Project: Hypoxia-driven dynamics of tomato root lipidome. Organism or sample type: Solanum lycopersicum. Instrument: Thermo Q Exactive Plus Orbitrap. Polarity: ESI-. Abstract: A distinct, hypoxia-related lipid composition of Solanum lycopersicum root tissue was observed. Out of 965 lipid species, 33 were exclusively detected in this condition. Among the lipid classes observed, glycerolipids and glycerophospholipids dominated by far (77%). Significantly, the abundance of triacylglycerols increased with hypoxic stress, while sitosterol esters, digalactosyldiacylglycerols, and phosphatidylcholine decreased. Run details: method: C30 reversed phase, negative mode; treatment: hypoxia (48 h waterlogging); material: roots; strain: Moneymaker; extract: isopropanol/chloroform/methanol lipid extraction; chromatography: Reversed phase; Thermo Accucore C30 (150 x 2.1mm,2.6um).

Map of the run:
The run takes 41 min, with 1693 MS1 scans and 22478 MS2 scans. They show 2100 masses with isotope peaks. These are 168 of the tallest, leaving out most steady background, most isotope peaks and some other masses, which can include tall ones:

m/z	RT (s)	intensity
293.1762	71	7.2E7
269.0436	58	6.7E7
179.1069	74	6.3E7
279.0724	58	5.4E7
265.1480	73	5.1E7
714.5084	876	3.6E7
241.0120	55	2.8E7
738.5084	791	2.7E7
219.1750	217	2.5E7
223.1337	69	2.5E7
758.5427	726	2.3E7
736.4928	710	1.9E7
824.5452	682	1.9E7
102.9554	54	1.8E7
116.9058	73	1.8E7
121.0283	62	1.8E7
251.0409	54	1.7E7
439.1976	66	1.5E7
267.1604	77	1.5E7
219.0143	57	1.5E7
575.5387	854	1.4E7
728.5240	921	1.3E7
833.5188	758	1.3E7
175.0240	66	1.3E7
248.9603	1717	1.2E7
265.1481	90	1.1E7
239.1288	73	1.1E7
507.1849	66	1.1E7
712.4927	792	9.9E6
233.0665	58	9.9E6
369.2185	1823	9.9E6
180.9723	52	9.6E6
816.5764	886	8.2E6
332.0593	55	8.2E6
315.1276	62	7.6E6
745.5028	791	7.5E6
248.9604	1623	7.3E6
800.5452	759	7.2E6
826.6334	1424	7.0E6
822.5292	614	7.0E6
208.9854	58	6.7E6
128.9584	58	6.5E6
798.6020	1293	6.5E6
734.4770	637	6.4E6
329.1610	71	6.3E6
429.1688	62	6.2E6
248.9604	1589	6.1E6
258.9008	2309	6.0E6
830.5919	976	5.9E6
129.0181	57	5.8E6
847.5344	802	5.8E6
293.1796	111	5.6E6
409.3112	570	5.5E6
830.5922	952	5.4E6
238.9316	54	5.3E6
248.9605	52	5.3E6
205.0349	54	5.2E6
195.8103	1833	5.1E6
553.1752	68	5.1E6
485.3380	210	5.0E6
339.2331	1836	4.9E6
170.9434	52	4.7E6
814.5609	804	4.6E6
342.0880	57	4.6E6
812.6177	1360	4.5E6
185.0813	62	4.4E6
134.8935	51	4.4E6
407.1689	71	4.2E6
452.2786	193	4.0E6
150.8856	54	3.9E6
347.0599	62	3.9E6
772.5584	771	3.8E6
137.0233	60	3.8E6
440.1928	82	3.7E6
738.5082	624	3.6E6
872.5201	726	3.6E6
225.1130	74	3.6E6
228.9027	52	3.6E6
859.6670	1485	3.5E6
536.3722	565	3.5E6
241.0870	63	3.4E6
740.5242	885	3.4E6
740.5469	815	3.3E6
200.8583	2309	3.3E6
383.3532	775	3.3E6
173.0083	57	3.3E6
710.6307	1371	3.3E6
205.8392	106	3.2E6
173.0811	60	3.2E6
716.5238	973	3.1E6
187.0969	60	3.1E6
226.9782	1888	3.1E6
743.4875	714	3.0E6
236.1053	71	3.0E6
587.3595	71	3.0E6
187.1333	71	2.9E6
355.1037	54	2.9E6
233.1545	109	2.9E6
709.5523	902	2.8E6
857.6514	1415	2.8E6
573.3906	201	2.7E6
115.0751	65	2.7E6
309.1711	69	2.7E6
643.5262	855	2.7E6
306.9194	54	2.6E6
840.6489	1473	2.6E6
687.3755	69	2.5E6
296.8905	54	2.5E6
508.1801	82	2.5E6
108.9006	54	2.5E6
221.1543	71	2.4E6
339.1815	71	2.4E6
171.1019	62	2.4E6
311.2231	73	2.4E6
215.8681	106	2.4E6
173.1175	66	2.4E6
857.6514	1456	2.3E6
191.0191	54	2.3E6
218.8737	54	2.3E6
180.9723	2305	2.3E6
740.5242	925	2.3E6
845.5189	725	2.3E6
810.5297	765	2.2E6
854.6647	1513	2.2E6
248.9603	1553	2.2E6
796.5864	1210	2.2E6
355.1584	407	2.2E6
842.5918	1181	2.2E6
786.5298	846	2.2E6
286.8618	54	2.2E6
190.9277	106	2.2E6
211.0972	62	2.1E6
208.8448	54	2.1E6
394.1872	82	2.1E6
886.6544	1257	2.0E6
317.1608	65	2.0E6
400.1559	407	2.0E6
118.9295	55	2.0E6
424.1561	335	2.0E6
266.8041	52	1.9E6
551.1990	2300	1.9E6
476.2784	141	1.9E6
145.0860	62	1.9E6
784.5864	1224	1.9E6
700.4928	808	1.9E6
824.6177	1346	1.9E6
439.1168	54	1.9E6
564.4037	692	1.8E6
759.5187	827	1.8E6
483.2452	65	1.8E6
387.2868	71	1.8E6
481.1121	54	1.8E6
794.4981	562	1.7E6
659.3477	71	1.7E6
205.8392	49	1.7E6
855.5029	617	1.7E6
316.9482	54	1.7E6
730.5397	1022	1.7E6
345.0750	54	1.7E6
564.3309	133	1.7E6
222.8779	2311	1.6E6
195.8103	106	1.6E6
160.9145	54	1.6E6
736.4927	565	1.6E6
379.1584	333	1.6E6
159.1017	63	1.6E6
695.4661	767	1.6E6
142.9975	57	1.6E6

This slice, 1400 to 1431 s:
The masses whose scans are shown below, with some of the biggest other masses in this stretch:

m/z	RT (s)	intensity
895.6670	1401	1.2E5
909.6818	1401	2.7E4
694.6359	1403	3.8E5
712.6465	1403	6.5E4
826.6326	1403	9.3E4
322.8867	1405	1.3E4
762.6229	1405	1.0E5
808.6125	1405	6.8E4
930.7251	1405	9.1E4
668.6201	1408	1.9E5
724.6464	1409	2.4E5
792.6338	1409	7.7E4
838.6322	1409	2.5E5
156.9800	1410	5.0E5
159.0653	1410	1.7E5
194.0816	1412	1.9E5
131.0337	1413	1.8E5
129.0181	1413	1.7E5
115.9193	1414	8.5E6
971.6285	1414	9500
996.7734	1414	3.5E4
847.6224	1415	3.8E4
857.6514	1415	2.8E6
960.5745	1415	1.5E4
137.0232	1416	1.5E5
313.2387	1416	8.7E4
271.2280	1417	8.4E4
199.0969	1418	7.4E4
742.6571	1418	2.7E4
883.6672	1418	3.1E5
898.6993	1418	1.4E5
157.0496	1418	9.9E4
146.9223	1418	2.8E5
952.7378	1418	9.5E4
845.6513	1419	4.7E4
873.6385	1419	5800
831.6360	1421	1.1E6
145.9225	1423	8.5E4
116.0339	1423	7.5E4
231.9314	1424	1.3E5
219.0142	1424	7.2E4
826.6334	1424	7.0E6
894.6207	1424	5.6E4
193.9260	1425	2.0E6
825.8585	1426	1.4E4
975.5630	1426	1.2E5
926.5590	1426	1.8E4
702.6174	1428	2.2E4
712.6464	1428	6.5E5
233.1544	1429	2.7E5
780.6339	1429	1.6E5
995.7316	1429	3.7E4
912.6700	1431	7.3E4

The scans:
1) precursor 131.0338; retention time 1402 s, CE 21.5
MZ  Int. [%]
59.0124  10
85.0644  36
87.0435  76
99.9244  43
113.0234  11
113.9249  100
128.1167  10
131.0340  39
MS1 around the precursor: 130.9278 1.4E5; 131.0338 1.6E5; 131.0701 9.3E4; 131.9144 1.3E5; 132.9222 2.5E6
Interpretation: Neutral losses: CO2 to 87.0435. Formula: undetermined. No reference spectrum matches. The spectrum may be mixed.

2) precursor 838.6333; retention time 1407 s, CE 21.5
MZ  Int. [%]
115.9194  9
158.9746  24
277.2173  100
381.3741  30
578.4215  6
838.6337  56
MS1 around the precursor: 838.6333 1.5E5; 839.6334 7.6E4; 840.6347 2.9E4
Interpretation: Tentative composition C48H89NO8P-. Confidence 0.81. Class: Glycerophospholipids.
Peaks:
m/z 277.2173 C18H29O2-
m/z 381.3741 C25H49O2-
m/z 838.6337 C48H89NO8P- (precursor)

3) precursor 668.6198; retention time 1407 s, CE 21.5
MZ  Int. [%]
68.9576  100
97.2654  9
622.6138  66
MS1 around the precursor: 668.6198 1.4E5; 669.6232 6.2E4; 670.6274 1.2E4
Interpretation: Ion formula C41H82NO5-; adduct and structure open. Much of the strong signal is not assigned to this ion.

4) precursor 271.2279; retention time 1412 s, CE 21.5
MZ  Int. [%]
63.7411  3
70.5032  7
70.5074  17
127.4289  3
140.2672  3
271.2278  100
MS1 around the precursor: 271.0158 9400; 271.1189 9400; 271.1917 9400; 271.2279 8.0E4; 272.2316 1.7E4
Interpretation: Tentative composition C16H31O3-. A better scan would help confirm this.

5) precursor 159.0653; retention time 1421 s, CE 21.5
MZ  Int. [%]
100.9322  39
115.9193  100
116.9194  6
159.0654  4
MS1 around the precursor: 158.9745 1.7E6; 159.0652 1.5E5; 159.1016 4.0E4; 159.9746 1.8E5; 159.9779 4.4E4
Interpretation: Likely inorganic or metal-containing ion. Confidence 0.80. The spectrum may be mixed.

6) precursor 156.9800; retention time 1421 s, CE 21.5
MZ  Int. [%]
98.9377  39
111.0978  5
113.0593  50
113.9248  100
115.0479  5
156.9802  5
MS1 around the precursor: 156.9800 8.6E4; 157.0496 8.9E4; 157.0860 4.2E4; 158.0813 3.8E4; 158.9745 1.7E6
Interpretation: Likely inorganic or metal-containing ion. Confidence 0.80. The spectrum may be mixed.

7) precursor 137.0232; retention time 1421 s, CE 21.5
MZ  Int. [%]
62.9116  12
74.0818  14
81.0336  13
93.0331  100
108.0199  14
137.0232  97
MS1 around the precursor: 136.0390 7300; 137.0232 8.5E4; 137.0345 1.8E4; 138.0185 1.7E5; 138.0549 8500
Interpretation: Likely inorganic or metal-containing ion. A better scan would help confirm this. Confidence 0.78.

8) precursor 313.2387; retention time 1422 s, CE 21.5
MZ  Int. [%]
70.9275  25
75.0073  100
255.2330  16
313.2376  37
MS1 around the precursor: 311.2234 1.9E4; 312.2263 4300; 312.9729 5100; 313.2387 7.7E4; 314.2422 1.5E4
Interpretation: Tentative composition C18H33O4-.

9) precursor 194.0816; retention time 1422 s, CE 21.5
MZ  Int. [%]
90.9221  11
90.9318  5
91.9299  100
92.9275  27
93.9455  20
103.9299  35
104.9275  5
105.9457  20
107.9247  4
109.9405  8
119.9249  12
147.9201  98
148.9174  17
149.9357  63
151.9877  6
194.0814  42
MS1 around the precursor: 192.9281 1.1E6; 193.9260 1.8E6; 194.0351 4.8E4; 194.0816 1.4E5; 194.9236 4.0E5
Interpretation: Likely inorganic or metal-containing ion. Confidence 0.80. The spectrum may be mixed.

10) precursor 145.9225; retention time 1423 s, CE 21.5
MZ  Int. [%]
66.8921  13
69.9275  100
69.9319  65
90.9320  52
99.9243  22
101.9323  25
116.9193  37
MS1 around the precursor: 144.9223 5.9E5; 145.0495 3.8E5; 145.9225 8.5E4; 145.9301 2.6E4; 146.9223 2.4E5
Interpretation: Likely inorganic or metal-containing ion. Confidence 0.65.

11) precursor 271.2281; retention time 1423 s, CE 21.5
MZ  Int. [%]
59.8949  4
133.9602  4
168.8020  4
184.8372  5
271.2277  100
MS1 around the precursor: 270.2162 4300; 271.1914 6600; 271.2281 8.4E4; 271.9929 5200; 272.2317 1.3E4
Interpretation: Tentative composition C16H31O3-.

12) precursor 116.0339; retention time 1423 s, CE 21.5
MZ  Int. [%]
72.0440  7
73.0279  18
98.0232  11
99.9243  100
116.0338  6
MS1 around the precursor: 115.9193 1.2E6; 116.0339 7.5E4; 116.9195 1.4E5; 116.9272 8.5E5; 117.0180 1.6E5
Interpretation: Formula: undetermined. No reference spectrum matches. The spectrum may be mixed.

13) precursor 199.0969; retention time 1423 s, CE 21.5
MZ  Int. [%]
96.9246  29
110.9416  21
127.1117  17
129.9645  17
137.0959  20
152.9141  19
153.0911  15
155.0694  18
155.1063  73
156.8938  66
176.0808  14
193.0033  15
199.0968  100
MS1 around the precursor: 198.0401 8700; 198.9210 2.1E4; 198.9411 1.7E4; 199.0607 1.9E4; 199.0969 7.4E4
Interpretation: Neutral losses: CO2 to 155.1063, CH2O2 to 153.0911. Formula: undetermined. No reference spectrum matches.

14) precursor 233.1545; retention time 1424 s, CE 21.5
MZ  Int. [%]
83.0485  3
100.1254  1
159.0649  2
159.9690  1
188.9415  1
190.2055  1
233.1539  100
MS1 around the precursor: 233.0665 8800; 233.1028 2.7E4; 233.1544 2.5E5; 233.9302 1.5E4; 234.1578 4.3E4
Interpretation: Likely inorganic or metal-containing ion. A better scan would help confirm this. Confidence 0.78.

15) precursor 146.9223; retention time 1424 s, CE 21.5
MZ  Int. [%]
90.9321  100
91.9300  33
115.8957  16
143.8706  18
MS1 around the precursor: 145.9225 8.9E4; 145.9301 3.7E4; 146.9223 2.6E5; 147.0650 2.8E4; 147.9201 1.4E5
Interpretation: Likely inorganic or metal-containing ion. Confidence 0.65.

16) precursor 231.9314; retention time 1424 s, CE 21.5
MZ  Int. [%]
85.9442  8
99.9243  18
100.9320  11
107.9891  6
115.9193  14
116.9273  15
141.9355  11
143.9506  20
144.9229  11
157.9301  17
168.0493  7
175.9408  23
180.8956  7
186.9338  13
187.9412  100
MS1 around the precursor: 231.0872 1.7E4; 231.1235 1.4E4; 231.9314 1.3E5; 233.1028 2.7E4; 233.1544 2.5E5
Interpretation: Likely inorganic or metal-containing ion. Confidence 0.80.

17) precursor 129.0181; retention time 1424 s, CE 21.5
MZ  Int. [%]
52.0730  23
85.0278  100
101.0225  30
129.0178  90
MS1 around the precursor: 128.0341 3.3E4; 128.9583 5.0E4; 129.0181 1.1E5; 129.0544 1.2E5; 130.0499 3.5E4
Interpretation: Likely inorganic or metal-containing ion. A better scan would help confirm this. Confidence 0.78. The spectrum may be mixed.

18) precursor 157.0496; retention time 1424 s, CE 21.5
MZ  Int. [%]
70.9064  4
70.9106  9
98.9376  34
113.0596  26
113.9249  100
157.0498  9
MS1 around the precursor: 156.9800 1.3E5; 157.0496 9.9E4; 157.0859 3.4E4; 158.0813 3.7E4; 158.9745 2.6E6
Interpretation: Likely inorganic or metal-containing ion. Confidence 0.80. The spectrum may be mixed.

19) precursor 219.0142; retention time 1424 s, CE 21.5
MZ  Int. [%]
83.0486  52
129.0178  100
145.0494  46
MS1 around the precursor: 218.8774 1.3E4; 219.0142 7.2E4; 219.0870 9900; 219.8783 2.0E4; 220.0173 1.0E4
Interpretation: Likely inorganic or metal-containing ion. A better scan would help confirm this. Confidence 0.78.

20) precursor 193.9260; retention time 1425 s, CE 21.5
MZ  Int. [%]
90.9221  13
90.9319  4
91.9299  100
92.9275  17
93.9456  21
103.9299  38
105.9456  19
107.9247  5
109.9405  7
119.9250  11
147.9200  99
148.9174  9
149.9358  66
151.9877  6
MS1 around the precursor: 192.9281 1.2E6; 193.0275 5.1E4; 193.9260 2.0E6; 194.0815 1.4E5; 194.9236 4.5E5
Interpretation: Likely inorganic or metal-containing ion. Confidence 0.80.

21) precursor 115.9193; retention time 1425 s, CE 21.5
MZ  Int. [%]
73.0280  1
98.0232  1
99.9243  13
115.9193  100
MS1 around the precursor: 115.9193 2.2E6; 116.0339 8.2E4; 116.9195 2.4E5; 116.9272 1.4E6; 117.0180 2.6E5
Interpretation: Likely inorganic or metal-containing ion. Confidence 0.80.

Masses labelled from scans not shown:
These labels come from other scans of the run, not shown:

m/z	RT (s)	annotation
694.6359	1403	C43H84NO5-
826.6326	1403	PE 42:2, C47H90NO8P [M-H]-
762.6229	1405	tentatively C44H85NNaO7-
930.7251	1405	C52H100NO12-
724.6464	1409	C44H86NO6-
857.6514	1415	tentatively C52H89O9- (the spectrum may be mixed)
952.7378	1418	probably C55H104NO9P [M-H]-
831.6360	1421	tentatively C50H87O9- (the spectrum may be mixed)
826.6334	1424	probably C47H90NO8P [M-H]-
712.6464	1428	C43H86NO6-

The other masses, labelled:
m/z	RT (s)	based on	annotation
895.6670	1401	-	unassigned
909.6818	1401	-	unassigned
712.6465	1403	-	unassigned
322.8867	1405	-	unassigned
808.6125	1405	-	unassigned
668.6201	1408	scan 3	probably C41H82NO5- (the spectrum may be mixed)
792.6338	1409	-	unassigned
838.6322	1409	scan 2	tentatively C48H89NO8P-
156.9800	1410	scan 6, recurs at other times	probably an inorganic or metal-containing ion (perhaps background, or a peak's tail)
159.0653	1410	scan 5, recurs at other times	probably an inorganic or metal-containing ion (perhaps background, or a peak's tail)
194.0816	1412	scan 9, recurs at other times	probably an inorganic or metal-containing ion (perhaps background, or a peak's tail)
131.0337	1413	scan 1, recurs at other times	unassigned (perhaps background, or a peak's tail)
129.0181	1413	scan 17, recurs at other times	probably an inorganic or metal-containing ion (perhaps background, or a peak's tail)
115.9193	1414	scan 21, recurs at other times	probably an inorganic or metal-containing ion (perhaps background, or a peak's tail)
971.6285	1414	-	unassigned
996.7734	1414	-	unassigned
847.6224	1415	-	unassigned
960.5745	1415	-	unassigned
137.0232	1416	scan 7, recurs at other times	probably an inorganic or metal-containing ion (perhaps background, or a peak's tail)
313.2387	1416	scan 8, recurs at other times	tentatively C18H33O4- (perhaps background, or a peak's tail)
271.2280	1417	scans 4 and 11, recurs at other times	tentatively C16H31O3- (perhaps background, or a peak's tail)
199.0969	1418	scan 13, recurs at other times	unassigned (perhaps background, or a peak's tail)
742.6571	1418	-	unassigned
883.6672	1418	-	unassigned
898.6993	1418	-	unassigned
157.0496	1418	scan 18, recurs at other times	probably an inorganic or metal-containing ion (perhaps background, or a peak's tail)
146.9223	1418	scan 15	probably an inorganic or metal-containing ion
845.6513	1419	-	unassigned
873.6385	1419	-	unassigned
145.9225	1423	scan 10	probably an inorganic or metal-containing ion
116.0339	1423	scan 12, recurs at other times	unassigned (perhaps background, or a peak's tail)
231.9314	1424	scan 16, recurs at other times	probably an inorganic or metal-containing ion (perhaps background, or a peak's tail)
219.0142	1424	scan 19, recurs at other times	probably an inorganic or metal-containing ion (perhaps background, or a peak's tail)
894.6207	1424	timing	probably [M-H+HCOONa]- of the molecule that gives 826.6334 (C47H90NO8P)
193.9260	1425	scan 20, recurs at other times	probably an inorganic or metal-containing ion (perhaps background, or a peak's tail)
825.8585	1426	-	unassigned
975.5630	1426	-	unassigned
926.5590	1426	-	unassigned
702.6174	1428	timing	probably [M+Cl]- of the molecule that gives 712.6464 (C42H85NO4)
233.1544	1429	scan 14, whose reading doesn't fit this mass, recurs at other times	unassigned (perhaps background, or a peak's tail)
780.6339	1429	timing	probably [M+HCOO+HCOONa]- of the molecule that gives 712.6464 (C42H85NO4)
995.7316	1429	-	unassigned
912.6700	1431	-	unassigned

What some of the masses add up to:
- At 1424 s, 2 masses probably come from one molecule, C47H90NO8P: 826.6334 [M-H]- and 894.6207 [M-H+HCOONa]-.
- At 1428 s, 3 masses probably come from one molecule, C42H85NO4: 712.6464 [M+HCOO]-, 702.6174 [M+Cl]- and 780.6339 [M+HCOO+HCOONa]-.